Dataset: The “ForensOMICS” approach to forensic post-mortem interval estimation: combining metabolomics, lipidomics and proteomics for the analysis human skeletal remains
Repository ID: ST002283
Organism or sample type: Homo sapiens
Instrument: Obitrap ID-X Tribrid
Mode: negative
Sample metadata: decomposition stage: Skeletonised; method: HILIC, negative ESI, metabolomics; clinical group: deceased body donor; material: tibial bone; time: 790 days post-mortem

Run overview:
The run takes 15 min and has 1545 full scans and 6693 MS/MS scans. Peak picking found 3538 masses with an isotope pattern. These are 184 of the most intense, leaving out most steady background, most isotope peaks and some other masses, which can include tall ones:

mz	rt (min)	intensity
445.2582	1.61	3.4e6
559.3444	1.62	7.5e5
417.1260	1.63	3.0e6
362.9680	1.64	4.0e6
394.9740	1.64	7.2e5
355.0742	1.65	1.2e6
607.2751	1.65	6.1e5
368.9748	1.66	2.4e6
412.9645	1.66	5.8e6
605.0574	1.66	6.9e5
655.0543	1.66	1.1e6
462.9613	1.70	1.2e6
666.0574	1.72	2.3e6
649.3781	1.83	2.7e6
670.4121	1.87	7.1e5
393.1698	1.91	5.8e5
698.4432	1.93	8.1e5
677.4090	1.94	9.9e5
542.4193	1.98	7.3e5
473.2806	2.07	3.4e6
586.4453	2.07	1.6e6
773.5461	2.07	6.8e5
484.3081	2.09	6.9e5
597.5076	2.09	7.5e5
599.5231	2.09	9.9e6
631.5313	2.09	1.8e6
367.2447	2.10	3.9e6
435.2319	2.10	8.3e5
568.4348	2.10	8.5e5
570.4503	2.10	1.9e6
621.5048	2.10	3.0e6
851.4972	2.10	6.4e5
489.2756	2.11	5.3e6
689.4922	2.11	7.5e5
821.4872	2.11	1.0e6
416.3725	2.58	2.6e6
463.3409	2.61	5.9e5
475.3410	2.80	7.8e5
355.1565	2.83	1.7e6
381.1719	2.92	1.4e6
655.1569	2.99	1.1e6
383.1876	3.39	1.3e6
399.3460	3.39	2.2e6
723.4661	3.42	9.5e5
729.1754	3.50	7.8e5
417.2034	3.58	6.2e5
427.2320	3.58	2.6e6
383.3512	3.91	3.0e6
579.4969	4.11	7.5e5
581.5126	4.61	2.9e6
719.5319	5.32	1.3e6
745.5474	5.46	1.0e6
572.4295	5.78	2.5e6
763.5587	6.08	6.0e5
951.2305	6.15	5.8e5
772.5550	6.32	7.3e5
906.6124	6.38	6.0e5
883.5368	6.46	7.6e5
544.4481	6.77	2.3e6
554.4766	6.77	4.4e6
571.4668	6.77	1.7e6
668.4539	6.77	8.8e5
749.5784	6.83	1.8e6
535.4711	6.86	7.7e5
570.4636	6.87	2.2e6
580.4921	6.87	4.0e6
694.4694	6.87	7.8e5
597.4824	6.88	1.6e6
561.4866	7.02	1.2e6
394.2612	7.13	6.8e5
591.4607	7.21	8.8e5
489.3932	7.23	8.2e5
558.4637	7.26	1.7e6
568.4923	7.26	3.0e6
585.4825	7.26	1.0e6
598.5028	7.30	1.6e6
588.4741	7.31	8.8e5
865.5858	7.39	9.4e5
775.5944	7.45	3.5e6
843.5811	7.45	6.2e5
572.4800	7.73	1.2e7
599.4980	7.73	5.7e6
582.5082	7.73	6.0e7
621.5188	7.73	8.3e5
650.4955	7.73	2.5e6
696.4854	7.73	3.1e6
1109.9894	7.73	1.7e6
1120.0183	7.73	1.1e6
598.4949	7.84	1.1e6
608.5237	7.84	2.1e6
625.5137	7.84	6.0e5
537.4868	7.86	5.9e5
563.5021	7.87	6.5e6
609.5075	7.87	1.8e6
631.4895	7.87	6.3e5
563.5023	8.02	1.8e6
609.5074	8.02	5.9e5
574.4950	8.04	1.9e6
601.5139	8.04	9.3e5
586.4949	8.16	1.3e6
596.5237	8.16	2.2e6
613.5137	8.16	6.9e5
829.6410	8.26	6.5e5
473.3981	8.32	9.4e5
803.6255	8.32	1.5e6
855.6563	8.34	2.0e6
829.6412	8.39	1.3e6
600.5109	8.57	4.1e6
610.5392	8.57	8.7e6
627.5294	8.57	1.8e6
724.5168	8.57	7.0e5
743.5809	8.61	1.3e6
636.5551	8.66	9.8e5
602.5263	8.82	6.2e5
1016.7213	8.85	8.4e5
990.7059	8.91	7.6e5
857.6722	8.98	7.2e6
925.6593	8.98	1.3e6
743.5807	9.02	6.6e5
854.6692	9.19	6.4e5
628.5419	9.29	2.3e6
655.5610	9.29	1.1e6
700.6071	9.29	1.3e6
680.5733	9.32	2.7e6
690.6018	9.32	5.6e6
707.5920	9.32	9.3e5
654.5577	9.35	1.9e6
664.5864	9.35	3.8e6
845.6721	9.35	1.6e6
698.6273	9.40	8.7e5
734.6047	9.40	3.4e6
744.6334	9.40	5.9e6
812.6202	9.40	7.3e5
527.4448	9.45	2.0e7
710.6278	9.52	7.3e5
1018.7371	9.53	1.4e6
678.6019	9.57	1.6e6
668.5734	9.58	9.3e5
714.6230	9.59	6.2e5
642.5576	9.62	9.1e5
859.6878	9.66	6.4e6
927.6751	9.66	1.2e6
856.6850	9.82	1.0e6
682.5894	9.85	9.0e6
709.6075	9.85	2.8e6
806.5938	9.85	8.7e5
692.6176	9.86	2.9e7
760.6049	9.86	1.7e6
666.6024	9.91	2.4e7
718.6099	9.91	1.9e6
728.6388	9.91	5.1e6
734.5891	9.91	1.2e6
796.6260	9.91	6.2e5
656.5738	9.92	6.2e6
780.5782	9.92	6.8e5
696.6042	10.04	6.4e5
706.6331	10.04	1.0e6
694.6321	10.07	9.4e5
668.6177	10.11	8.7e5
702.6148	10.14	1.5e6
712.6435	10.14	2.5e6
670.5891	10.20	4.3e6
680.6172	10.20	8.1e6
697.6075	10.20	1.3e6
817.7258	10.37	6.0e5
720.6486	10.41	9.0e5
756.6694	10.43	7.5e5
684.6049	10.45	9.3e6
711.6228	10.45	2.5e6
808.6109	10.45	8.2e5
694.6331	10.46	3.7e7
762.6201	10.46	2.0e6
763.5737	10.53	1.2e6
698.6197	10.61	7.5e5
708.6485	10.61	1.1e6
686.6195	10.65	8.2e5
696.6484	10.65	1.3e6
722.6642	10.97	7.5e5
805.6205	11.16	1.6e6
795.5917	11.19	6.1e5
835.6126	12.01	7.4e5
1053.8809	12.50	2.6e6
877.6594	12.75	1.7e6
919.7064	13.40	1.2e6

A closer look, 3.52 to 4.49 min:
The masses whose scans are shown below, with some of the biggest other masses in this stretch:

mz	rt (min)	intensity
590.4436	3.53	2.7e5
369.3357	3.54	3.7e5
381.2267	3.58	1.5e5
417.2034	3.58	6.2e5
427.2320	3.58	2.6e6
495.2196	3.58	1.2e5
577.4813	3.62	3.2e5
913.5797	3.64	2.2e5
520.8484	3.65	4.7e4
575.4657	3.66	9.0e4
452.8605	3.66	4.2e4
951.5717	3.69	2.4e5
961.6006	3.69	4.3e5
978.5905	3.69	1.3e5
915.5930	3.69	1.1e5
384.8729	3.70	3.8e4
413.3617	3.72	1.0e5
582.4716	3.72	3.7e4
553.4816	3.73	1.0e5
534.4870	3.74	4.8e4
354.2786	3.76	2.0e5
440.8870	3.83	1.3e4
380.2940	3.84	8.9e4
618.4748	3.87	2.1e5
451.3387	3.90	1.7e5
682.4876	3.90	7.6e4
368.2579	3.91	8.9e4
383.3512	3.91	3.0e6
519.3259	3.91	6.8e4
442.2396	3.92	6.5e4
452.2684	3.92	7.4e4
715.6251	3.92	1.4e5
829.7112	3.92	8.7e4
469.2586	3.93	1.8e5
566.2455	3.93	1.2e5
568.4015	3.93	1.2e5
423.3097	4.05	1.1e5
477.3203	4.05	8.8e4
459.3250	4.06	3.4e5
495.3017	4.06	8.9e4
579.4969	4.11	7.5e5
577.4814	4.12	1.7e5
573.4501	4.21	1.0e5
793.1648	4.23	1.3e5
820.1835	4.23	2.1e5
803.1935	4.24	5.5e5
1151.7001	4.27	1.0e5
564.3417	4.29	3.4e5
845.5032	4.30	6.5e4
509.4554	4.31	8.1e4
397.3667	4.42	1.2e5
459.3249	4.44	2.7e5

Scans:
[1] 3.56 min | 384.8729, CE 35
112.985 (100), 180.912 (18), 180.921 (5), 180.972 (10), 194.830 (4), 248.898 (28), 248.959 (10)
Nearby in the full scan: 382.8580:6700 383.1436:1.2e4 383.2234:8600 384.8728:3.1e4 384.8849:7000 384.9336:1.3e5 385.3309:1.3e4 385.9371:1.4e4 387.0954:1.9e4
Reads as inorganic or metal-containing ion. The spectrum may be mixed.

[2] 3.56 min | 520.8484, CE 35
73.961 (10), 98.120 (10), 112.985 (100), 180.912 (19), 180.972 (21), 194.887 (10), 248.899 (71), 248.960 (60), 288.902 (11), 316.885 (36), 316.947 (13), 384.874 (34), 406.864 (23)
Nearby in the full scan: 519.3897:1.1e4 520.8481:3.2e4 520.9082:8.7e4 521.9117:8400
Reads as inorganic or metal-containing ion. The spectrum may be mixed.

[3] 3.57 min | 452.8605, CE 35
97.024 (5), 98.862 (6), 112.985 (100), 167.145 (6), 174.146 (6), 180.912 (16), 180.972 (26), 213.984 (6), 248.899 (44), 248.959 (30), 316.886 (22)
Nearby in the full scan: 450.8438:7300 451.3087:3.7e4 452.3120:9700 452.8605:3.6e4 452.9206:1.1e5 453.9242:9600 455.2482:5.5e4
Reads as inorganic or metal-containing ion. The spectrum may be mixed.

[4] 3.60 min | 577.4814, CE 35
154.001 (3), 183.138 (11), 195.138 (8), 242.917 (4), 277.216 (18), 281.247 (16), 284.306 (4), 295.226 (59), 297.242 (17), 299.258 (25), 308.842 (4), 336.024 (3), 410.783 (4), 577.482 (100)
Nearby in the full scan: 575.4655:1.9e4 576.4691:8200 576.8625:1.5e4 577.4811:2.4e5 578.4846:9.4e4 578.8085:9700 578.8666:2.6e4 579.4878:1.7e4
The ion is C36H65O5-. Class: Fatty Acyls.
Peak formulas, by exact mass:
183.138 C11H19O2-
195.138 C12H19O2-
277.216 C18H29O2-
281.247 C18H33O2-
295.226 C18H31O3-
297.242 C18H33O3-
299.258 C18H35O3-
577.482 C36H65O5- (precursor)

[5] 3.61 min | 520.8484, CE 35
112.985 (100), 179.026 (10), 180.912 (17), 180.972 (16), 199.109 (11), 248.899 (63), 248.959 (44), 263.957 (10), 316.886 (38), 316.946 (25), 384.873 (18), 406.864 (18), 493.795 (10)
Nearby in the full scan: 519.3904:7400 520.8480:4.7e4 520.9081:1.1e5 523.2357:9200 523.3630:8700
Reads as inorganic or metal-containing ion. The spectrum may be mixed.

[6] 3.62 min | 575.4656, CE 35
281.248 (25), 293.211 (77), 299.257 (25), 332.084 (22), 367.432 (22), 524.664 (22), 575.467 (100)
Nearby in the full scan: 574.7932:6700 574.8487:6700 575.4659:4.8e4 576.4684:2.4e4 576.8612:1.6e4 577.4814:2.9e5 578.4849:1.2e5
Best ion formula, uncertain: C36H63O5-.
Peak formulas, by exact mass:
281.248 C18H33O2-
293.211 C18H29O3-
299.257 C18H35O3-
367.432 C26H55-
575.467 C36H63O5- (precursor)

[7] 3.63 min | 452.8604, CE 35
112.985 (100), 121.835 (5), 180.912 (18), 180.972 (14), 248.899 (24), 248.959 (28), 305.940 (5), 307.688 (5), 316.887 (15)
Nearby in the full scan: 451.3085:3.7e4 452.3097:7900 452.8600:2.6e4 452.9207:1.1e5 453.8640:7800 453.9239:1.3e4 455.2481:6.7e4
Reads as inorganic or metal-containing ion. The spectrum may be mixed.

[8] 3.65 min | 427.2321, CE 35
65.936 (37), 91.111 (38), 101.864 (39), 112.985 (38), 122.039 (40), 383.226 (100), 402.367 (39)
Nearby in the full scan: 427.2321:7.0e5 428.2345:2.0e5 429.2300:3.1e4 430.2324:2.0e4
Best ion formula, uncertain: C22H35O8-. This scan alone may not settle the call. Some main peaks are unassigned, so the spectrum may be mixed.

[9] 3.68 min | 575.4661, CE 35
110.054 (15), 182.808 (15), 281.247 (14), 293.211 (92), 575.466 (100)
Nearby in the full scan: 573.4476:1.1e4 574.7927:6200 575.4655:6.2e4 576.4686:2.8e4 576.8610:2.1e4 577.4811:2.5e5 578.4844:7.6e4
Likely formula C34H66O5 ([M+Na-2H]-, ion C34H64NaO5-). This ion alone may not settle the call.

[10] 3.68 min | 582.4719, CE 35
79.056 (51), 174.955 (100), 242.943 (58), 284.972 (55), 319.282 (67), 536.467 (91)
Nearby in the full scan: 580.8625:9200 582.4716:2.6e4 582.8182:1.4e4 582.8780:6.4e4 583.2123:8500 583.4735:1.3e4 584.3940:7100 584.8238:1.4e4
Best ion formula, uncertain: C34H64NO6-. Some main peaks are unassigned, so the spectrum may be mixed. The spectrum may be mixed.

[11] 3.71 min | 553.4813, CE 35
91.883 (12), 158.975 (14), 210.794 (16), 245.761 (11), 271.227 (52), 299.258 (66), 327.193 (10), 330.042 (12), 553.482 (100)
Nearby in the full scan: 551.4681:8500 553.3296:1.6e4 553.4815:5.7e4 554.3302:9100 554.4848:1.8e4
Likely formula C34H66O5 ([M-H]-, ion C34H65O5-). Class: Fatty Acyls.
Peak formulas, by exact mass:
271.227 C16H31O3-
299.258 C18H35O3-
553.482 C34H65O5- (precursor)
Possible structures for C34H66O5 [M-H]- (probability):
11-(11-hydroxyhexadecanoyloxy)octadecanoic acid, CCCCCCCC(CCCCCCCCCC(=O)O)OC(=O)CCCCCCCCCC(O)CCCCC (0.15)
16-(18-hydroxyoctadecanoyloxy)hexadecanoic acid, O=C(O)CCCCCCCCCCCCCCCOC(=O)CCCCCCCCCCCCCCCCCO (0.09)
CCCCCCCCCCCCCCCCC(OC(=O)CCCCCCCCCCCCCCCO)C(=O)O (in silico) (0.03)
something else (0.73)

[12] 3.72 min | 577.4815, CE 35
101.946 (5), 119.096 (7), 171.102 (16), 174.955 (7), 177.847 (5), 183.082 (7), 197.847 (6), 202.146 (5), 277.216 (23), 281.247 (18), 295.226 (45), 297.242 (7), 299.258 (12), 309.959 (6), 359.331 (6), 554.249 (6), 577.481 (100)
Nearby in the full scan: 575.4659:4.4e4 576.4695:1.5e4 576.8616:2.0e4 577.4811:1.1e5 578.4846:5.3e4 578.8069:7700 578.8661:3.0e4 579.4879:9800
The ion is C36H65O5-. Class: Fatty Acyls.
Peak formulas, by exact mass:
171.102 C9H15O3-
183.082 C13H11O-
277.216 C18H29O2-
281.247 C18H33O2-
295.226 C18H31O3-
297.242 C18H33O3-
299.258 C18H35O3-
359.331 C25H43O-
577.481 C36H65O5- (precursor)

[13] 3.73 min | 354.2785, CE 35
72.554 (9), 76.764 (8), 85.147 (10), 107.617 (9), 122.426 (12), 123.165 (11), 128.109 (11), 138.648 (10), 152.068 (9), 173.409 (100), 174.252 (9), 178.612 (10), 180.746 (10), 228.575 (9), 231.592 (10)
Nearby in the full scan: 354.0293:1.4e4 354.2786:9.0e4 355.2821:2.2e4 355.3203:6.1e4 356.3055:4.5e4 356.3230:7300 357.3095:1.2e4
The ion is C24H36NO-. This scan alone may not settle the call. Some main peaks are unassigned, so the spectrum may be mixed.

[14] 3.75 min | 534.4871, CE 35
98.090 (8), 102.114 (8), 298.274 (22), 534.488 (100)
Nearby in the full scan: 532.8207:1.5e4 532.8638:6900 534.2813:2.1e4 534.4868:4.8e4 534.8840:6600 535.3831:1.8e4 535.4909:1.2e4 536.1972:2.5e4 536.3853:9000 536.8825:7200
Best ion formula, uncertain: C34H64NO3-. This scan alone may not settle the call.
Peak formulas, by exact mass:
298.274 C18H36NO2-
534.488 C34H64NO3- (precursor)

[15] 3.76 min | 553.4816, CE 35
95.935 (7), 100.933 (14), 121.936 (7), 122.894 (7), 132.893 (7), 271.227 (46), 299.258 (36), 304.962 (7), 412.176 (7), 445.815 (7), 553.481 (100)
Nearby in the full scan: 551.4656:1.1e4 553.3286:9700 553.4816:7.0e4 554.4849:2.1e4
Tentatively 11-(11-hydroxyhexadecanoyloxy)octadecanoic acid, CCCCCCCC(CCCCCCCCCC(=O)O)OC(=O)CCCCCCCCCC(O)CCCCC or a related isomer (C34H66O5, [M-H]-).
Peak formulas, by exact mass:
271.227 C16H31O3-
299.258 C18H35O3-
553.481 C34H65O5- (precursor)

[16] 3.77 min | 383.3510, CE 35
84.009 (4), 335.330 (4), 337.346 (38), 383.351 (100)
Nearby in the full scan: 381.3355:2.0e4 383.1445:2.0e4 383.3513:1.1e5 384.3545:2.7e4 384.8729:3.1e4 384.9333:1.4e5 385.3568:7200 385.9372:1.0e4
The ion is C24H47O3-. Class: Fatty Acyls.
Peak formulas, by exact mass:
335.330 C23H43O-
337.346 C23H45O-
383.351 C24H47O3- (precursor)

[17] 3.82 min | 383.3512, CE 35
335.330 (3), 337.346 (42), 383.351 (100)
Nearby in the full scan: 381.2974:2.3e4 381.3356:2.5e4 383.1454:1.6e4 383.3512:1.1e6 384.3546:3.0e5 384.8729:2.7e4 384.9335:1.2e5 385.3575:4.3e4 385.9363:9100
The ion is C24H47O3-. Class: Fatty Acyls.
Peak formulas, by exact mass:
335.330 C23H43O-
337.346 C23H45O-
383.351 C24H47O3- (precursor)

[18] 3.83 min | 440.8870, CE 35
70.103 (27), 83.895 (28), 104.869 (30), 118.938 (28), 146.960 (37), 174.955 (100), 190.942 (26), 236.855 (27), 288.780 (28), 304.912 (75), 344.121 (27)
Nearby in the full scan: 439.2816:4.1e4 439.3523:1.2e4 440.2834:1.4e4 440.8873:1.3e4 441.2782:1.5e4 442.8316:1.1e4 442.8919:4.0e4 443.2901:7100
Reads as inorganic or metal-containing ion. The spectrum may be mixed.

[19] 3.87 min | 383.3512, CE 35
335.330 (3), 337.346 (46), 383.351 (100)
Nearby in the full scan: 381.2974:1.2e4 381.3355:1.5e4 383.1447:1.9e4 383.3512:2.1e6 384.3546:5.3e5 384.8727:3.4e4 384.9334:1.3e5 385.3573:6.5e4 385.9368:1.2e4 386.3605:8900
The ion is C24H47O3-. Class: Fatty Acyls.
Peak formulas, by exact mass:
335.330 C23H43O-
337.346 C23H45O-
383.351 C24H47O3- (precursor)

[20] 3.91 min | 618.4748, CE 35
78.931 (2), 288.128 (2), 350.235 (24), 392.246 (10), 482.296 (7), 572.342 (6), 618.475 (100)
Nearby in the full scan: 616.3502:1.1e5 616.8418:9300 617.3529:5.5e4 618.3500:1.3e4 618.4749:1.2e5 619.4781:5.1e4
The ion is C34H68NO6S-. Class: Fatty Acyls.
Peak formulas, by exact mass:
288.128 C13H22NO4S-
350.235 C17H36NO4S-
392.246 C19H38NO5S-
618.475 C34H68NO6S- (precursor)

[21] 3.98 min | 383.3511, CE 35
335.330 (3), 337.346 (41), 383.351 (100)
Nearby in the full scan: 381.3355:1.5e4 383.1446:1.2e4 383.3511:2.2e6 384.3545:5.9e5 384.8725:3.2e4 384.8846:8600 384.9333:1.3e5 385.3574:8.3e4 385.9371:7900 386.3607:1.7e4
The ion is C24H47O3-. Class: Fatty Acyls.
Peak formulas, by exact mass:
335.330 C23H43O-
337.346 C23H45O-
383.351 C24H47O3- (precursor)

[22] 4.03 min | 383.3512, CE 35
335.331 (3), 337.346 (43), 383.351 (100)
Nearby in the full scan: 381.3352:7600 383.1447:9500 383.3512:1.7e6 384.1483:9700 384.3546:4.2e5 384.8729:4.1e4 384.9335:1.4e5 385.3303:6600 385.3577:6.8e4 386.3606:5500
The ion is C24H47O3-. Class: Fatty Acyls.
Peak formulas, by exact mass:
335.331 C23H43O-
337.346 C23H45O-
383.351 C24H47O3- (precursor)

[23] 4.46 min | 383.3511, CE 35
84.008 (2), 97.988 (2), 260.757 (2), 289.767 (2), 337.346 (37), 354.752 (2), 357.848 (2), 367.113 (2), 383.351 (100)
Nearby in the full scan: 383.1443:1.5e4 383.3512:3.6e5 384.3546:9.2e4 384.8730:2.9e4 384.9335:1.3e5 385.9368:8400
Best ion formula, uncertain: C24H47O3-.
Peak formulas, by exact mass:
337.346 C23H45O-
383.351 C24H47O3- (precursor)

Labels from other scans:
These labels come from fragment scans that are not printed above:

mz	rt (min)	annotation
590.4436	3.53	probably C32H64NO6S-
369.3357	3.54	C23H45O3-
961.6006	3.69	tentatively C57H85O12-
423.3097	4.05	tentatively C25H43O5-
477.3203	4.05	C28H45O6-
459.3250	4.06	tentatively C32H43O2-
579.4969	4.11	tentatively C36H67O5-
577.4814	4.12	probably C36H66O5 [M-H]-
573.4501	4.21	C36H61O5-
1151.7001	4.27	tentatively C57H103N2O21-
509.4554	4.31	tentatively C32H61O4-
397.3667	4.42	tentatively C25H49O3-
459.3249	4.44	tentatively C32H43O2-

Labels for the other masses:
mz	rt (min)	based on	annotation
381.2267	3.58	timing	probably [M-H]- of the molecule that gives 427.2320 (tentatively C21H34O6)
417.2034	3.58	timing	probably [M+Cl]- of the molecule that gives 427.2320 (tentatively C21H34O6)
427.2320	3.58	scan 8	tentatively C22H35O8- (the spectrum may be mixed), which with 381.2267, 417.2034 and 495.2196 fits [M+HCOO]- of C21H34O6
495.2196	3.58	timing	probably [M+HCOO+HCOONa]- of the molecule that gives 427.2320 (tentatively C21H34O6)
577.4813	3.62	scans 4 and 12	C36H65O5-
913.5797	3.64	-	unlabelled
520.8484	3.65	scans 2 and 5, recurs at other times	probably an inorganic or metal-containing ion (perhaps background, or a peak's tail)
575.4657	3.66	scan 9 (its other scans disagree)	probably C34H66O5 [M+Na-2H]-
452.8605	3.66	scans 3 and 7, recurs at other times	probably an inorganic or metal-containing ion (perhaps background, or a peak's tail)
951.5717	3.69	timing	probably [M+Cl]- of the molecule that gives 961.6006 (tentatively C56H84O10)
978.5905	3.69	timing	probably [M+NO3]- of the molecule that gives 961.6006 (tentatively C56H84O10)
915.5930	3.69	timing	probably [M-H]- of the molecule that gives 961.6006 (tentatively C56H84O10)
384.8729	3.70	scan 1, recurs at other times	probably an inorganic or metal-containing ion (perhaps background, or a peak's tail)
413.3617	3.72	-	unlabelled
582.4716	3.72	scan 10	tentatively C34H64NO6- (the spectrum may be mixed)
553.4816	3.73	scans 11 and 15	tentatively 11-(11-hydroxyhexadecanoyloxy)octadecanoic acid or an isomer, C34H66O5 [M-H]-
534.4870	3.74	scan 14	tentatively C34H64NO3-
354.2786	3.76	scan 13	probably C24H36NO- (the spectrum may be mixed)
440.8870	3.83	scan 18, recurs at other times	probably an inorganic or metal-containing ion (perhaps background, or a peak's tail)
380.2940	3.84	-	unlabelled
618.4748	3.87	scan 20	C34H68NO6S-
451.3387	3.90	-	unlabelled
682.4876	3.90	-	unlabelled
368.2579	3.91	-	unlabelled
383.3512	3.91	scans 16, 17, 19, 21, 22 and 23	C24H47O3-
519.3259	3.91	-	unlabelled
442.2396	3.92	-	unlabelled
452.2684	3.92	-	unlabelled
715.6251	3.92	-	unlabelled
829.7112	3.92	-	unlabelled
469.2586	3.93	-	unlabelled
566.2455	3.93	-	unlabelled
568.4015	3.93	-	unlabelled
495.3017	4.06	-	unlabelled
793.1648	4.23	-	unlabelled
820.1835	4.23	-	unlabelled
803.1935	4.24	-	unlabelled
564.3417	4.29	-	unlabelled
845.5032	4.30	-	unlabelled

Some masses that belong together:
- At 3.58 min, 4 masses probably come from one molecule, C21H34O6: 427.2320 [M+HCOO]-, 381.2267 [M-H]-, 417.2034 [M+Cl]- and 495.2196 [M+HCOO+HCOONa]-.
- At 3.69 min, 4 masses probably come from one molecule, C56H84O10: 961.6006 [M+HCOO]-, 915.5930 [M-H]-, 951.5717 [M+Cl]- and 978.5905 [M+NO3]-.